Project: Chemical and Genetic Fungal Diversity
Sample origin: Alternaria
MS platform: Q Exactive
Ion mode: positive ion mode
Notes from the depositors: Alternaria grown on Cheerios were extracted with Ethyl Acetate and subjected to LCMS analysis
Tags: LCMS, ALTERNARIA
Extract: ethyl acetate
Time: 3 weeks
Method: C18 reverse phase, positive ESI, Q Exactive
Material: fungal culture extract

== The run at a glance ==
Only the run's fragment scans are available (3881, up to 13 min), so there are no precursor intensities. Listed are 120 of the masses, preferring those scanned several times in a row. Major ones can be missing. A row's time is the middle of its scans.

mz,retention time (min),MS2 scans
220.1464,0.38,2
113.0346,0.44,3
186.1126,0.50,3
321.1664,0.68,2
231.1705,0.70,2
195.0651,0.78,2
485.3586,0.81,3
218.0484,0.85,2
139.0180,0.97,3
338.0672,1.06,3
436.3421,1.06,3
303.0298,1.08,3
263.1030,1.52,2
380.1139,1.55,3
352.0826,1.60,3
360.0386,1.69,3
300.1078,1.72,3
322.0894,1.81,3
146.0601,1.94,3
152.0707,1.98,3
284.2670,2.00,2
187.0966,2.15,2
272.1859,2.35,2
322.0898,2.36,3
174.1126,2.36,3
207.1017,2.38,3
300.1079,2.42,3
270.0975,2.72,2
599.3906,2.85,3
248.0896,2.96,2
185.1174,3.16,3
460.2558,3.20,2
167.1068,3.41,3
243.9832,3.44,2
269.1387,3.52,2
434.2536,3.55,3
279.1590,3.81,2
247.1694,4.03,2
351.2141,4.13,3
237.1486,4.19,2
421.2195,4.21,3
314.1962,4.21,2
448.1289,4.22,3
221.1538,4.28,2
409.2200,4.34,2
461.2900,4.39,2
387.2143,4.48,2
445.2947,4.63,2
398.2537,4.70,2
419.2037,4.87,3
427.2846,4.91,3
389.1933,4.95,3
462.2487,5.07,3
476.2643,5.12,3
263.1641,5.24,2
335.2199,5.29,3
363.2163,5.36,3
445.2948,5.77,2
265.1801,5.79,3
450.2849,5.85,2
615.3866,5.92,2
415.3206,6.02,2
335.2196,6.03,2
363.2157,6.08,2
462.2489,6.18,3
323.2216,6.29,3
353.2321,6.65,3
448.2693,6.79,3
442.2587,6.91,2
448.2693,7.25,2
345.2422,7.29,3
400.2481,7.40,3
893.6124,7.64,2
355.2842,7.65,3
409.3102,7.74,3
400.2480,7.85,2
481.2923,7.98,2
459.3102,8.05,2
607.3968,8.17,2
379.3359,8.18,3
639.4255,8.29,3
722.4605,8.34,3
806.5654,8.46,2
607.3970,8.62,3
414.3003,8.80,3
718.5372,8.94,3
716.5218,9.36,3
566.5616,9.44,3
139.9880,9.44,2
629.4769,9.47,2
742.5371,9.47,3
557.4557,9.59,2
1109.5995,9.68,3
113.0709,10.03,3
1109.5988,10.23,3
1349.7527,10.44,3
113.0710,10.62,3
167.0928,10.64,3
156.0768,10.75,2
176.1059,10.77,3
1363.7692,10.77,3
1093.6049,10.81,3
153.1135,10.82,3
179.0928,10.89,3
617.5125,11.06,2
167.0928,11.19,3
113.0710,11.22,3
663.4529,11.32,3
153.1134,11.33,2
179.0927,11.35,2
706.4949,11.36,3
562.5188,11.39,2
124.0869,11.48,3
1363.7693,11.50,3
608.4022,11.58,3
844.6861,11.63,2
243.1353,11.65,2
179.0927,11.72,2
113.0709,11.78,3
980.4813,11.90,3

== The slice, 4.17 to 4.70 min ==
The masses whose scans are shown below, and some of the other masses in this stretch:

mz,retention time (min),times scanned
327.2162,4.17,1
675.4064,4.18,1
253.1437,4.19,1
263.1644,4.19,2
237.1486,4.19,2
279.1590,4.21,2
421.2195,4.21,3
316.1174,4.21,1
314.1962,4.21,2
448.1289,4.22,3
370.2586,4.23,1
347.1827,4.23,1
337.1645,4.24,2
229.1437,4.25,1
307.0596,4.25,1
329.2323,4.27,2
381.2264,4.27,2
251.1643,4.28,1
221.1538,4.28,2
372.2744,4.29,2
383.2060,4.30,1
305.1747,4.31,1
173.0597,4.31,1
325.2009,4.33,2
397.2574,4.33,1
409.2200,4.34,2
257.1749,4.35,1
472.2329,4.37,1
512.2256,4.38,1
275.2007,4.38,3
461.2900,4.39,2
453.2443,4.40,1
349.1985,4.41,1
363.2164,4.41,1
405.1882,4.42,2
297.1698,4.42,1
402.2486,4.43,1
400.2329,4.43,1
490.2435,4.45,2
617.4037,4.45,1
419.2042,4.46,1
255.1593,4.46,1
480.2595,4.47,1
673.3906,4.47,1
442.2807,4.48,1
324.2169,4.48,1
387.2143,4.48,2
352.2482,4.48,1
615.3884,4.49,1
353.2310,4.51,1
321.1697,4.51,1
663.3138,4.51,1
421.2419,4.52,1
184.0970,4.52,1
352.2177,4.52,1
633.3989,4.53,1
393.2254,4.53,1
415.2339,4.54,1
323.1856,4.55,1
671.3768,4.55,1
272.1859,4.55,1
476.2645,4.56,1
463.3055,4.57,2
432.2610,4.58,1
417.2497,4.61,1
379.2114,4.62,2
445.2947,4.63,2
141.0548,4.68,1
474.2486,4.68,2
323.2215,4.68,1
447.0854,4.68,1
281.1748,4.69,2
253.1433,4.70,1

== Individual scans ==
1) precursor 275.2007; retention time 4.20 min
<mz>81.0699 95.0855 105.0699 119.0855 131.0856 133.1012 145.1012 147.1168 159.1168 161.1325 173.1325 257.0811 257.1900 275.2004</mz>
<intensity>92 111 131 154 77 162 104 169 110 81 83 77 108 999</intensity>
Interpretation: The ion is C18H27O2+. Class: Fatty Acyls.
Peaks: 275.2004 precursor | 257.1900 C18H25O+ loss of H2O | 173.1325 C13H17+ | 161.1325 C12H17+ | 159.1168 C12H15+ | 147.1168 C11H15+ | 145.1012 C11H13+ | 131.0856 C10H11+ | 119.0855 C9H11+ | 105.0699 C8H9+ | 95.0855 C7H11+ | 81.0699 C6H9+

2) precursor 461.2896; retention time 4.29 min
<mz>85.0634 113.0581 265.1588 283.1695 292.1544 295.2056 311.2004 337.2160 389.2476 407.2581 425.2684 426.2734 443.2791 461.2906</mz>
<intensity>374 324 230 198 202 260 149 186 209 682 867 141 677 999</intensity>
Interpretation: Likely formula C27H40O6 ([M+H]+, ion C27H41O6+).
Peaks: 461.2906 precursor | 443.2791 C27H39O5+ loss of H2O | 425.2684 C27H37O4+ loss of 2 H2O | 407.2581 C27H35O3+ loss of 3 H2O | 389.2476 C27H33O2+ | 311.2004 C21H27O2+ | 295.2056 C21H27O+ | 283.1695 C19H23O2+

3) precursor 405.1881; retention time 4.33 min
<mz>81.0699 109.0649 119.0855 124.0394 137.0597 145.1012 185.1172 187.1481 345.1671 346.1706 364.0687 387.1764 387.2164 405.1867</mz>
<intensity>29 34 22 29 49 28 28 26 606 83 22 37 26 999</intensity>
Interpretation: Likely formula C20H30O7 ([M+Na]+, ion C20H30NaO7+).
Chance of each structure for C20H30O7 [M+Na]+: CC(=O)OCC1(C)C(OC(C)=O)CCC2(C)C(CCC(=O)O)C(=O)CCC12 (0.05) | COC1C=C(C)CC(O)C2(O)C(CC2(C)COC(C)=O)C(COC(C)=O)=C1 (0.04) | CC(=O)OCC12CCC(C)=CC1OC1C(O)C(OC(C)=O)C2(C)C1(C)CO (0.04) | not listed (0.87)
Peaks: 405.1867 precursor | 345.1671 C18H26NaO5+ loss of C2H4O2 | 187.1481 C14H19+ | 185.1172 C10H17O3+ | 145.1012 C11H13+ | 137.0597 C8H9O2+ | 109.0649 C7H9O+ | 81.0699 C6H9+

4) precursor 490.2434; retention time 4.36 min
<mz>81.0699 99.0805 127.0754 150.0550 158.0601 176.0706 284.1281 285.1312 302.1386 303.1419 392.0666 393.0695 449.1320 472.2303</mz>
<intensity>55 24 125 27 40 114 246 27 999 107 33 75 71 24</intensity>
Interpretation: Tentative composition C26H36NO8+.
Peaks: 302.1386 C17H20NO4+ | 284.1281 C17H18NO3+ | 176.0706 C10H10NO2+ | 158.0601 C10H8NO+ | 127.0754 C7H11O2+ | 81.0699 C6H9+

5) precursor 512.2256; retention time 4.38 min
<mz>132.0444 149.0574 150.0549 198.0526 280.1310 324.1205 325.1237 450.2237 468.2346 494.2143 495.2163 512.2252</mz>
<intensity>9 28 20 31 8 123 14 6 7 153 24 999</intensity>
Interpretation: Tentative composition C26H35NNaO8+.
Peaks: 512.2252 precursor | 494.2143 C26H33NNaO7+ loss of H2O | 468.2346 C25H35NNaO6+ loss of CO2 | 450.2237 C25H33NNaO5+ loss of CH2O3 | 324.1205 C17H19NNaO4+ | 280.1310 C16H19NNaO2+ | 198.0526 C10H9NNaO2+ | 150.0549 C8H8NO2+ | 149.0574 C7H10NaO2+ | 132.0444 C8H6NO+

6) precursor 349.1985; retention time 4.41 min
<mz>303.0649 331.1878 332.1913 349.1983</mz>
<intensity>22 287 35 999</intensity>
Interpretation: Tentative composition C18H30NaO5+.
Chance of each structure for C18H30O5 [M+Na]+: 2,3-Dinor-PGE1, CCCCCC(O)C=CC1C(O)CC(=O)C1CCCCC(=O)O (0.28) | 2,3-dinor-15-F2t-IsoP, CCCCCC(O)C=CC1C(O)CC(O)C1CC=CCC(=O)O (0.11) | not listed (0.61)
Peaks: 349.1983 precursor | 331.1878 C18H28NaO4+ loss of H2O

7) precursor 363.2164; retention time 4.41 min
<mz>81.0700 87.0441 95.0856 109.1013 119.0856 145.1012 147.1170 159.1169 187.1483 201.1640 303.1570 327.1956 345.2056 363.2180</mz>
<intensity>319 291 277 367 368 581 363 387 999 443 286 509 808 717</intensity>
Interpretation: The ion is C21H31O5+.
Peaks: 363.2180 precursor | 345.2056 C21H29O4+ loss of H2O | 327.1956 C21H27O3+ loss of 2 H2O | 201.1640 C15H21+ | 187.1483 C14H19+ | 159.1169 C12H15+ | 147.1170 C11H15+ | 145.1012 C11H13+ | 119.0856 C9H11+ | 109.1013 C8H13+ | 95.0856 C7H11+ | 87.0441 C4H7O2+ | 81.0700 C6H9+

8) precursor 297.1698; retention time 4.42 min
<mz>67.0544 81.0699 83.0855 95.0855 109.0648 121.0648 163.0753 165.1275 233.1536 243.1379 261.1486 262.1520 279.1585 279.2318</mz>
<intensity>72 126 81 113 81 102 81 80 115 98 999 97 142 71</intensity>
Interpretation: The ion is C16H25O5+.
Peaks: 279.1585 C16H23O4+ loss of H2O | 261.1486 C16H21O3+ loss of 2 H2O | 243.1379 C16H19O2+ loss of 3 H2O | 233.1536 C15H21O2+ loss of CH2O2 + H2O | 165.1275 C11H17O+ | 163.0753 C10H11O2+ | 121.0648 C8H9O+ | 109.0648 C7H9O+ | 95.0855 C7H11+ | 83.0855 C6H11+ | 81.0699 C6H9+ | 67.0544 C5H7+

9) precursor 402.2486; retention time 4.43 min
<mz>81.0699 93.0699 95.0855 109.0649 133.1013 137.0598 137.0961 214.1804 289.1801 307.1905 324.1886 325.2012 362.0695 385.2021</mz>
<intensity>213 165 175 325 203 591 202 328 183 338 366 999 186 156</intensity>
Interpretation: Tentative composition C20H36NO7+.
Peaks: 325.2012 C18H29O5+ loss of C2H7NO2 | 307.1905 C18H27O4+ | 289.1801 C18H25O3+ | 214.1804 C12H24NO2+ | 137.0961 C9H13O+ | 137.0598 C8H9O2+ | 109.0649 C7H9O+ | 95.0855 C7H11+ | 93.0699 C7H9+ | 81.0699 C6H9+

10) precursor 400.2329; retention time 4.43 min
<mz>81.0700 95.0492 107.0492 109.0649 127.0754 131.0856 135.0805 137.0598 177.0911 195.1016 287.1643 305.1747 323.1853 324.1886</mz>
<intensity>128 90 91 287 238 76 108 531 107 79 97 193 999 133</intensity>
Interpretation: Comes out with scan 3, and together they fit one molecule, C20H30O7, as [M+Na]+ there and [M+NH4]+ here. That would make the ion C20H34NO7+.
Peaks: 323.1853 C18H27O5+ loss of C2H7NO2 | 305.1747 C18H25O4+ | 287.1643 C18H23O3+ | 195.1016 C11H15O3+ | 177.0911 C11H13O2+ | 137.0598 C8H9O2+ | 135.0805 C9H11O+ | 131.0856 C10H11+ | 127.0754 C7H11O2+ | 109.0649 C7H9O+ | 107.0492 C7H7O+ | 95.0492 C6H7O+ | 81.0700 C6H9+

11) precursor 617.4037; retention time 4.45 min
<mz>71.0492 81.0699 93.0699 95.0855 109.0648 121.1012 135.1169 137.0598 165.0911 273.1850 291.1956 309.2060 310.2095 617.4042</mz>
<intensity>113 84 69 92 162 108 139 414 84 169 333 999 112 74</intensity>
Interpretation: The ion is C36H57O8+.
Peaks: 617.4042 precursor | 309.2060 C18H29O4+ | 291.1956 C18H27O3+ | 273.1850 C18H25O2+ | 165.0911 C10H13O2+ | 137.0598 C8H9O2+ | 135.1169 C10H15+ | 109.0648 C7H9O+ | 95.0855 C7H11+ | 93.0699 C7H9+ | 81.0699 C6H9+ | 71.0492 C4H7O+

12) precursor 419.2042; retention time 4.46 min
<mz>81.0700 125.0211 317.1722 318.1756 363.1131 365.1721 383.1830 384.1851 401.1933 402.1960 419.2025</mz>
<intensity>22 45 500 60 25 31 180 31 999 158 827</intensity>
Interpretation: Likely formula C21H32O7 ([M+Na]+, ion C21H32NaO7+).
Peaks: 419.2025 precursor | 401.1933 C21H30NaO6+ loss of H2O | 317.1722 C17H26NaO4+ | 125.0211 C4H6NaO3+

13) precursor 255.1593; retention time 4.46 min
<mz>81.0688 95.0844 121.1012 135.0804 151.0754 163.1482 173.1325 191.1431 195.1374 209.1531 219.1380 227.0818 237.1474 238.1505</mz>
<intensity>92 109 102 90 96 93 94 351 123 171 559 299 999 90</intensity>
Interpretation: Likely formula C14H22O4 ([M+H]+, ion C14H23O4+).

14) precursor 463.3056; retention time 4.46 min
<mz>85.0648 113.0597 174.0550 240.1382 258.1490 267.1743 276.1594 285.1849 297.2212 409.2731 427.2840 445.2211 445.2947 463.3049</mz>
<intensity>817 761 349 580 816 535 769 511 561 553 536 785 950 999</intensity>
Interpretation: The ion is C27H43O6+. Class: Steroids and steroid derivatives.
Peaks: 463.3049 precursor | 445.2947 C27H41O5+ loss of H2O | 427.2840 C27H39O4+ loss of 2 H2O | 409.2731 C27H37O3+ loss of 3 H2O | 297.2212 C21H29O+ | 285.1849 C19H25O2+ | 113.0597 C6H9O2+ | 85.0648 C5H9O+

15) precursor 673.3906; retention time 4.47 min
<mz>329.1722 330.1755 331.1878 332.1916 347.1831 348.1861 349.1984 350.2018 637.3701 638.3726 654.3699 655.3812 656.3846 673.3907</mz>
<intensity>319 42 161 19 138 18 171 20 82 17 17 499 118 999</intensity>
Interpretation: Neutral losses: H2O to 655.3812, 2 H2O to 637.3701. No confident formula. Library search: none.

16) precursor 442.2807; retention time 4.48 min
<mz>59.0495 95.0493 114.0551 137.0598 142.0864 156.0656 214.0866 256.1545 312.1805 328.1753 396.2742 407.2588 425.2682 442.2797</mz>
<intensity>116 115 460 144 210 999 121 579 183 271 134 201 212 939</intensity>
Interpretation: Tentative composition C23H40NO7+.
Peaks: 442.2797 precursor | 396.2742 C22H38NO5+ loss of CH2O2 | 328.1753 C16H26NO6+ | 312.1805 C16H26NO5+ | 256.1545 C13H22NO4+ | 214.0866 C13H12NO2+ | 156.0656 C7H10NO3+ | 142.0864 C7H12NO2+ | 137.0598 C8H9O2+ | 114.0551 C5H8NO2+ | 95.0493 C6H7O+ | 59.0495 C3H7O+

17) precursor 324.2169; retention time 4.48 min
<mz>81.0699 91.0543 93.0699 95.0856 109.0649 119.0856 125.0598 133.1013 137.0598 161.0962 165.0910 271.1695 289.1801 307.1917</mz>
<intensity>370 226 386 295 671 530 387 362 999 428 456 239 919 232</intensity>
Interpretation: The ion is C18H30NO4+.
Peaks: 289.1801 C18H25O3+ loss of H2O + NH3 | 271.1695 C18H23O2+ loss of 2 H2O + NH3 | 165.0910 C10H13O2+ | 161.0962 C11H13O+ | 137.0598 C8H9O2+ | 125.0598 C7H9O2+ | 119.0856 C9H11+ | 109.0649 C7H9O+ | 95.0856 C7H11+ | 93.0699 C7H9+ | 91.0543 C7H7+ | 81.0699 C6H9+

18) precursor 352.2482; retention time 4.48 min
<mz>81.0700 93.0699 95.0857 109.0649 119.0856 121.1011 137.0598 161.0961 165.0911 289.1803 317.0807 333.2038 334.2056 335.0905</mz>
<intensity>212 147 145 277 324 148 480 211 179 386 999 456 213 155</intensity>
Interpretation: Likely formula C20H30O4 ([M+NH4]+, ion C20H34NO4+).
Chance of each structure for C20H30O4 [M+NH4]+: 12-epi-eunicin, C=C1C(=O)OC2C1CC1OC2C(C)CCCC(C)=CCCC1(C)O (0.08) | C=C1C(=O)OC2CC1C(=O)CC(C)CCCC(C)=CCCC2(C)O (0.07) | Flexibilide, C=C1C(=O)OC2CC1CCC1(C)OC1CCC(C)=CCCC2(C)O (0.06) | not listed (0.79)
Peaks: 289.1803 C18H25O3+ | 165.0911 C10H13O2+ | 161.0961 C11H13O+ | 137.0598 C8H9O2+ | 119.0856 C9H11+ | 109.0649 C7H9O+ | 95.0857 C7H11+ | 93.0699 C7H9+ | 81.0700 C6H9+

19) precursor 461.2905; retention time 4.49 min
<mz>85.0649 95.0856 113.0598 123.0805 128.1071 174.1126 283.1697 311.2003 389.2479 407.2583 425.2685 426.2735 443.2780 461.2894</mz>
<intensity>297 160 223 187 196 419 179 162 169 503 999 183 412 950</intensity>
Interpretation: Likely formula C27H40O6 ([M+H]+, ion C27H41O6+).
Peaks: 461.2894 precursor | 443.2780 C27H39O5+ loss of H2O | 425.2685 C27H37O4+ loss of 2 H2O | 407.2583 C27H35O3+ loss of 3 H2O | 389.2479 C27H33O2+ | 311.2003 C21H27O2+ | 283.1697 C19H23O2+ | 123.0805 C8H11O+ | 113.0598 C6H9O2+ | 95.0856 C7H11+ | 85.0649 C5H9O+

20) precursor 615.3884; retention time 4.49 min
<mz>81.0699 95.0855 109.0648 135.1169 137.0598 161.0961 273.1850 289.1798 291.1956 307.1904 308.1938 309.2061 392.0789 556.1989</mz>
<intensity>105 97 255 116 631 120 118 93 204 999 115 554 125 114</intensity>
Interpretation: The ion is C36H55O8+.
Peaks: 309.2061 C18H29O4+ | 307.1904 C18H27O4+ | 291.1956 C18H27O3+ | 289.1798 C18H25O3+ | 273.1850 C18H25O2+ | 161.0961 C11H13O+ | 137.0598 C8H9O2+ | 135.1169 C10H15+ | 109.0648 C7H9O+ | 95.0855 C7H11+ | 81.0699 C6H9+

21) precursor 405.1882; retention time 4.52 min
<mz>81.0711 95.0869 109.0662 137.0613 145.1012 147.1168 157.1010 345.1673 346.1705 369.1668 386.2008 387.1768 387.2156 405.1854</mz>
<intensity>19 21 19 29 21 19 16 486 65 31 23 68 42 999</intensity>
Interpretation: Neutral losses: H2O to 387.1768, C2H4O2 to 345.1673. No confident formula. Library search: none.

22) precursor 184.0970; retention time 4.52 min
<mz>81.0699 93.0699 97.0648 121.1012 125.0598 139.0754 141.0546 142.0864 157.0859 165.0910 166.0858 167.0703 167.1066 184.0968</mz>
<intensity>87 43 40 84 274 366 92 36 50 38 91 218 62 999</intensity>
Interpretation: The ion is C9H14NO3+.
Peaks: 184.0968 precursor | 167.0703 C9H11O3+ loss of NH3 | 166.0858 C9H12NO2+ loss of H2O | 157.0859 C8H13O3+ loss of HCN | 142.0864 C7H12NO2+ loss of C2H2O | 141.0546 C7H9O3+ loss of C2H5N | 139.0754 C8H11O2+ loss of CH3NO | 125.0598 C7H9O2+ loss of C2H5NO | 97.0648 C6H9O+ loss of C3H5NO2 | 93.0699 C7H9+ loss of C2H5NO3 | 81.0699 C6H9+

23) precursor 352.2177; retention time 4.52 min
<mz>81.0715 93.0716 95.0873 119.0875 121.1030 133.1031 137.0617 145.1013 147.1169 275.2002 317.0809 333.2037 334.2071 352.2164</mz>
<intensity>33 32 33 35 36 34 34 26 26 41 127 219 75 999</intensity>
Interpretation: Tentative composition C18H32NaO5+. The selected precursor is its M+1 isotope peak.

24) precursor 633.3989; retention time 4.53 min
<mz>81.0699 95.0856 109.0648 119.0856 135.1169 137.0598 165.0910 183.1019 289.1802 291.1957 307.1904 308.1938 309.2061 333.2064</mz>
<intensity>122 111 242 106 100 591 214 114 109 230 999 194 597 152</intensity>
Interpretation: The ion is C36H57O9+.
Peaks: 333.2064 C20H29O4+ | 309.2061 C18H29O4+ | 307.1904 C18H27O4+ | 291.1957 C18H27O3+ | 289.1802 C18H25O3+ | 183.1019 C10H15O3+ | 165.0910 C10H13O2+ | 137.0598 C8H9O2+ | 135.1169 C10H15+ | 119.0856 C9H11+ | 109.0648 C7H9O+ | 95.0856 C7H11+ | 81.0699 C6H9+

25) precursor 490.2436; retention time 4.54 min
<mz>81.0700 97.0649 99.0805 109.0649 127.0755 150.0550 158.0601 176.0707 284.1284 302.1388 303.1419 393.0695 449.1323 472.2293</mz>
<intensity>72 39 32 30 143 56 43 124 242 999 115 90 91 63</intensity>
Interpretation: Tentative composition C26H36NO8+.
Peaks: 302.1388 C17H20NO4+ | 284.1284 C17H18NO3+ | 176.0707 C10H10NO2+ | 158.0601 C10H8NO+ | 150.0550 C8H8NO2+ | 127.0755 C7H11O2+ | 81.0700 C6H9+

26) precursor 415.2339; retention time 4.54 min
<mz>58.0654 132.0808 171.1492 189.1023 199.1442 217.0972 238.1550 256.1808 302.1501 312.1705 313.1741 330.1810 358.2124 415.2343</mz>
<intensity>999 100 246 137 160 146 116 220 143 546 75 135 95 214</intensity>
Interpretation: C22H30N4O4, seen as [M+H]+. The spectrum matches Tentoxin, CC(C)CC1NC(=O)C(C)N(C)C(=O)CNC(=O)C(=Cc2ccccc2)N(C)C1=O (MSI level 2). A positional isomer or stereoisomer could give the same spectrum. (Carboxylic acids and derivatives).
Peaks: 415.2343 precursor | 358.2124 C20H28N3O3+ loss of C2H3NO | 330.1810 C18H24N3O3+ loss of C4H7NO | 312.1705 C18H22N3O2+ | 302.1501 C16H20N3O3+ | 256.1808 C16H22N3+ | 238.1550 C12H20N3O2+ | 217.0972 C12H13N2O2+ | 199.1442 C10H19N2O2+ | 189.1023 C11H13N2O+ | 171.1492 C9H19N2O+ | 132.0808 C9H10N+ | 58.0654 C3H8N+

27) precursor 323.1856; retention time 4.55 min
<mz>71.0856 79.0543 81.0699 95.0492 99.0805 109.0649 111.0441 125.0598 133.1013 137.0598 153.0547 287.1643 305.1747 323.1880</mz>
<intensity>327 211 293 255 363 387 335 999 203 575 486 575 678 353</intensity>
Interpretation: The ion is C18H27O5+.
Peaks: 323.1880 precursor | 305.1747 C18H25O4+ loss of H2O | 287.1643 C18H23O3+ loss of 2 H2O | 153.0547 C8H9O3+ | 137.0598 C8H9O2+ | 125.0598 C7H9O2+ | 111.0441 C6H7O2+ | 109.0649 C7H9O+ | 99.0805 C6H11O+ | 95.0492 C6H7O+ | 81.0699 C6H9+ | 79.0543 C6H7+ | 71.0856 C5H11+

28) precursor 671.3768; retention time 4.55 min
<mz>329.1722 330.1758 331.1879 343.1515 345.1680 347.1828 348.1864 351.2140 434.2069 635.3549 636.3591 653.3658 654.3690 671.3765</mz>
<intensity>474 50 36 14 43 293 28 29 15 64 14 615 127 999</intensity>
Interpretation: Tentative composition C36H56NaO10+.
Peaks: 671.3765 precursor | 653.3658 C36H54NaO9+ loss of H2O | 351.2140 C18H32NaO5+ | 347.1828 C18H28NaO5+ | 345.1680 C18H26NaO5+ | 331.1879 C18H28NaO4+ | 329.1722 C18H26NaO4+

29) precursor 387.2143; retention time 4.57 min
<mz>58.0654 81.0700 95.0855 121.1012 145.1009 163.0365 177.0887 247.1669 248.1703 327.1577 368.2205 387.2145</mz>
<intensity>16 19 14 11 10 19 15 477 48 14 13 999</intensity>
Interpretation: Likely formula C21H32O5 ([M+Na]+, ion C21H32NaO5+).
Chance of each structure for C21H32O5 [M+Na]+: Talarolutin B, CC1CC(=O)C2=C(O1)OC1(C)CCC3C(C)(C)C(O)CC(O)C3(C)C1C2 (0.21) | Tricycloalternarene 6a, CC(CCC(O)C(C)(C)O)C1=CCC2(C)OC3=C(CC12)C(=O)CCC3O (0.11) | Tricycloalternarene E, CC(CO)CCCC(C)C1=CCC2(C)OC3=C(CC12O)C(=O)C(O)CC3 (0.11) | Tricycloalternarene 6b, CC(CCC(O)C(C)(C)O)C1=CCC2(C)OC3=C(CC12)C(=O)C(O)CC3 (0.08) | not listed (0.49)
Peaks: 387.2145 precursor | 247.1669 C14H24NaO2+ | 163.0365 C7H8NaO3+

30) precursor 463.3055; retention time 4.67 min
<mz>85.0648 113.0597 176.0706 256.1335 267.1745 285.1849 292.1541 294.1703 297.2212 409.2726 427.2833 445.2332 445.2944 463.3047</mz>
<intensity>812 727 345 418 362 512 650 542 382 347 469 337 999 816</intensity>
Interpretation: The ion is C27H43O6+. Class: Steroids and steroid derivatives.
Peaks: 463.3047 precursor | 445.2944 C27H41O5+ loss of H2O | 427.2833 C27H39O4+ loss of 2 H2O | 409.2726 C27H37O3+ loss of 3 H2O | 297.2212 C21H29O+ | 285.1849 C19H25O2+ | 113.0597 C6H9O2+ | 85.0648 C5H9O+

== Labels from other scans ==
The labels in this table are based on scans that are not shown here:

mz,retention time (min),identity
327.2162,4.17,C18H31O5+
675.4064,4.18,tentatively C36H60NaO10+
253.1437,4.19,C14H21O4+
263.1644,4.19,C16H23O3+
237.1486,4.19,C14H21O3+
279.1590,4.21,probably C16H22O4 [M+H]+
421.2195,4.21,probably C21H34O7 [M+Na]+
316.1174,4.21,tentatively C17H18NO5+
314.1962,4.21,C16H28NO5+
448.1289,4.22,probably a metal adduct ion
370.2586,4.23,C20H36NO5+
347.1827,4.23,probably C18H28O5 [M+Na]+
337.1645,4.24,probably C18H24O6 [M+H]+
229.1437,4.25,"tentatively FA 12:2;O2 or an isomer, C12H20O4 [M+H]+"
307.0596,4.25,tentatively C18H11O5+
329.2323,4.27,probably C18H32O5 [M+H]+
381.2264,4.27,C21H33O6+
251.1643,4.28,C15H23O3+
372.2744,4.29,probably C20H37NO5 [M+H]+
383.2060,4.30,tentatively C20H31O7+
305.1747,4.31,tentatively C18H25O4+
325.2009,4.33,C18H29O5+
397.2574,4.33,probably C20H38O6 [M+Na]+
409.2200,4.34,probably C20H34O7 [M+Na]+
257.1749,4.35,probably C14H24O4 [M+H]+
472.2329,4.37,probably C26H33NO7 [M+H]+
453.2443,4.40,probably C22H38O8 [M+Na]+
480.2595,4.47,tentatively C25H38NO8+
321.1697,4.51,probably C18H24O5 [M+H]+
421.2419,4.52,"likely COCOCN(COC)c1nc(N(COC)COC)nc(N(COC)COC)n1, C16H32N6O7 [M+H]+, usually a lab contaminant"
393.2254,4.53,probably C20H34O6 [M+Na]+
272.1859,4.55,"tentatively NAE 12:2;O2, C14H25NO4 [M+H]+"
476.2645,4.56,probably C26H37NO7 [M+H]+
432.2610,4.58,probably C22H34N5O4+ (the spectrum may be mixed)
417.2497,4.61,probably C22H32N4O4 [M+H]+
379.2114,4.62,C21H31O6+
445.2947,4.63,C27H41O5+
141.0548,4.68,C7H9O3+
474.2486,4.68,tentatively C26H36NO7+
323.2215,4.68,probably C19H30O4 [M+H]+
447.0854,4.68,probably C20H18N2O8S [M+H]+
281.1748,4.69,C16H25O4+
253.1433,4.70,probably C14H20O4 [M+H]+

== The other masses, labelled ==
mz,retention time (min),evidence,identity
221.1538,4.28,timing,probably [M+H-2H2O]+ of the molecule that gives 257.1749 (C14H24O4)
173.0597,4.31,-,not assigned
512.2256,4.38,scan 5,tentatively C26H35NNaO8+
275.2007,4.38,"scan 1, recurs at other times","C18H27O2+ (perhaps background, or a peak's tail)"
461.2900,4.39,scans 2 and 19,probably C27H40O6 [M+H]+
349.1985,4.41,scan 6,tentatively C18H30NaO5+
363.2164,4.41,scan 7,C21H31O5+
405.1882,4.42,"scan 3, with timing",probably [M+Na]+ of the molecule that gives 400.2329 (C20H30O7)
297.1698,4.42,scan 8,C16H25O5+
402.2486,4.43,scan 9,tentatively C20H36NO7+
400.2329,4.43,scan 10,probably C20H30O7 [M+NH4]+
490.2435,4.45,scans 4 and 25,tentatively C26H36NO8+
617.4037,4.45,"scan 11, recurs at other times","C36H57O8+ (perhaps background, or a peak's tail)"
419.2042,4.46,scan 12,probably C21H32O7 [M+Na]+
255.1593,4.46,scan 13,probably C14H22O4 [M+H]+
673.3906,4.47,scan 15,not assigned
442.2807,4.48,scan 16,tentatively C23H40NO7+
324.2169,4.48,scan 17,C18H30NO4+
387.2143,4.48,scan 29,probably C21H32O5 [M+Na]+
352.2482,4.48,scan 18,probably C20H30O4 [M+NH4]+
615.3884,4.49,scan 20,C36H55O8+
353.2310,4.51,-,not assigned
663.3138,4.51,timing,probably [2M+Na]+ of the molecule that gives 321.1697 (C18H24O5)
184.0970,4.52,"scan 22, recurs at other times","C9H14NO3+ (perhaps background, or a peak's tail)"
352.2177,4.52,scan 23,perhaps an isotope peak of C18H32NaO5+
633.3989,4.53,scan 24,C36H57O9+
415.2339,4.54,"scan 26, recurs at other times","putatively Tentoxin or an isomer, C22H30N4O4 [M+H]+ (perhaps background, or a peak's tail)"
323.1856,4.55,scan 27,C18H27O5+
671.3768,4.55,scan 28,tentatively C36H56NaO10+
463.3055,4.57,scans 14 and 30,C27H43O6+

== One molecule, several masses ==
- At 4.35 min, 2 masses probably come from one molecule, C14H24O4: 257.1749 [M+H]+ and 221.1538 [M+H-2H2O]+.
- At 4.43 min, 2 masses probably come from one molecule, C20H30O7: 400.2329 [M+NH4]+ and 405.1882 [M+Na]+.
- At 4.51 min, 2 masses probably come from one molecule, C18H24O5: 321.1697 [M+H]+ and 663.3138 [2M+Na]+.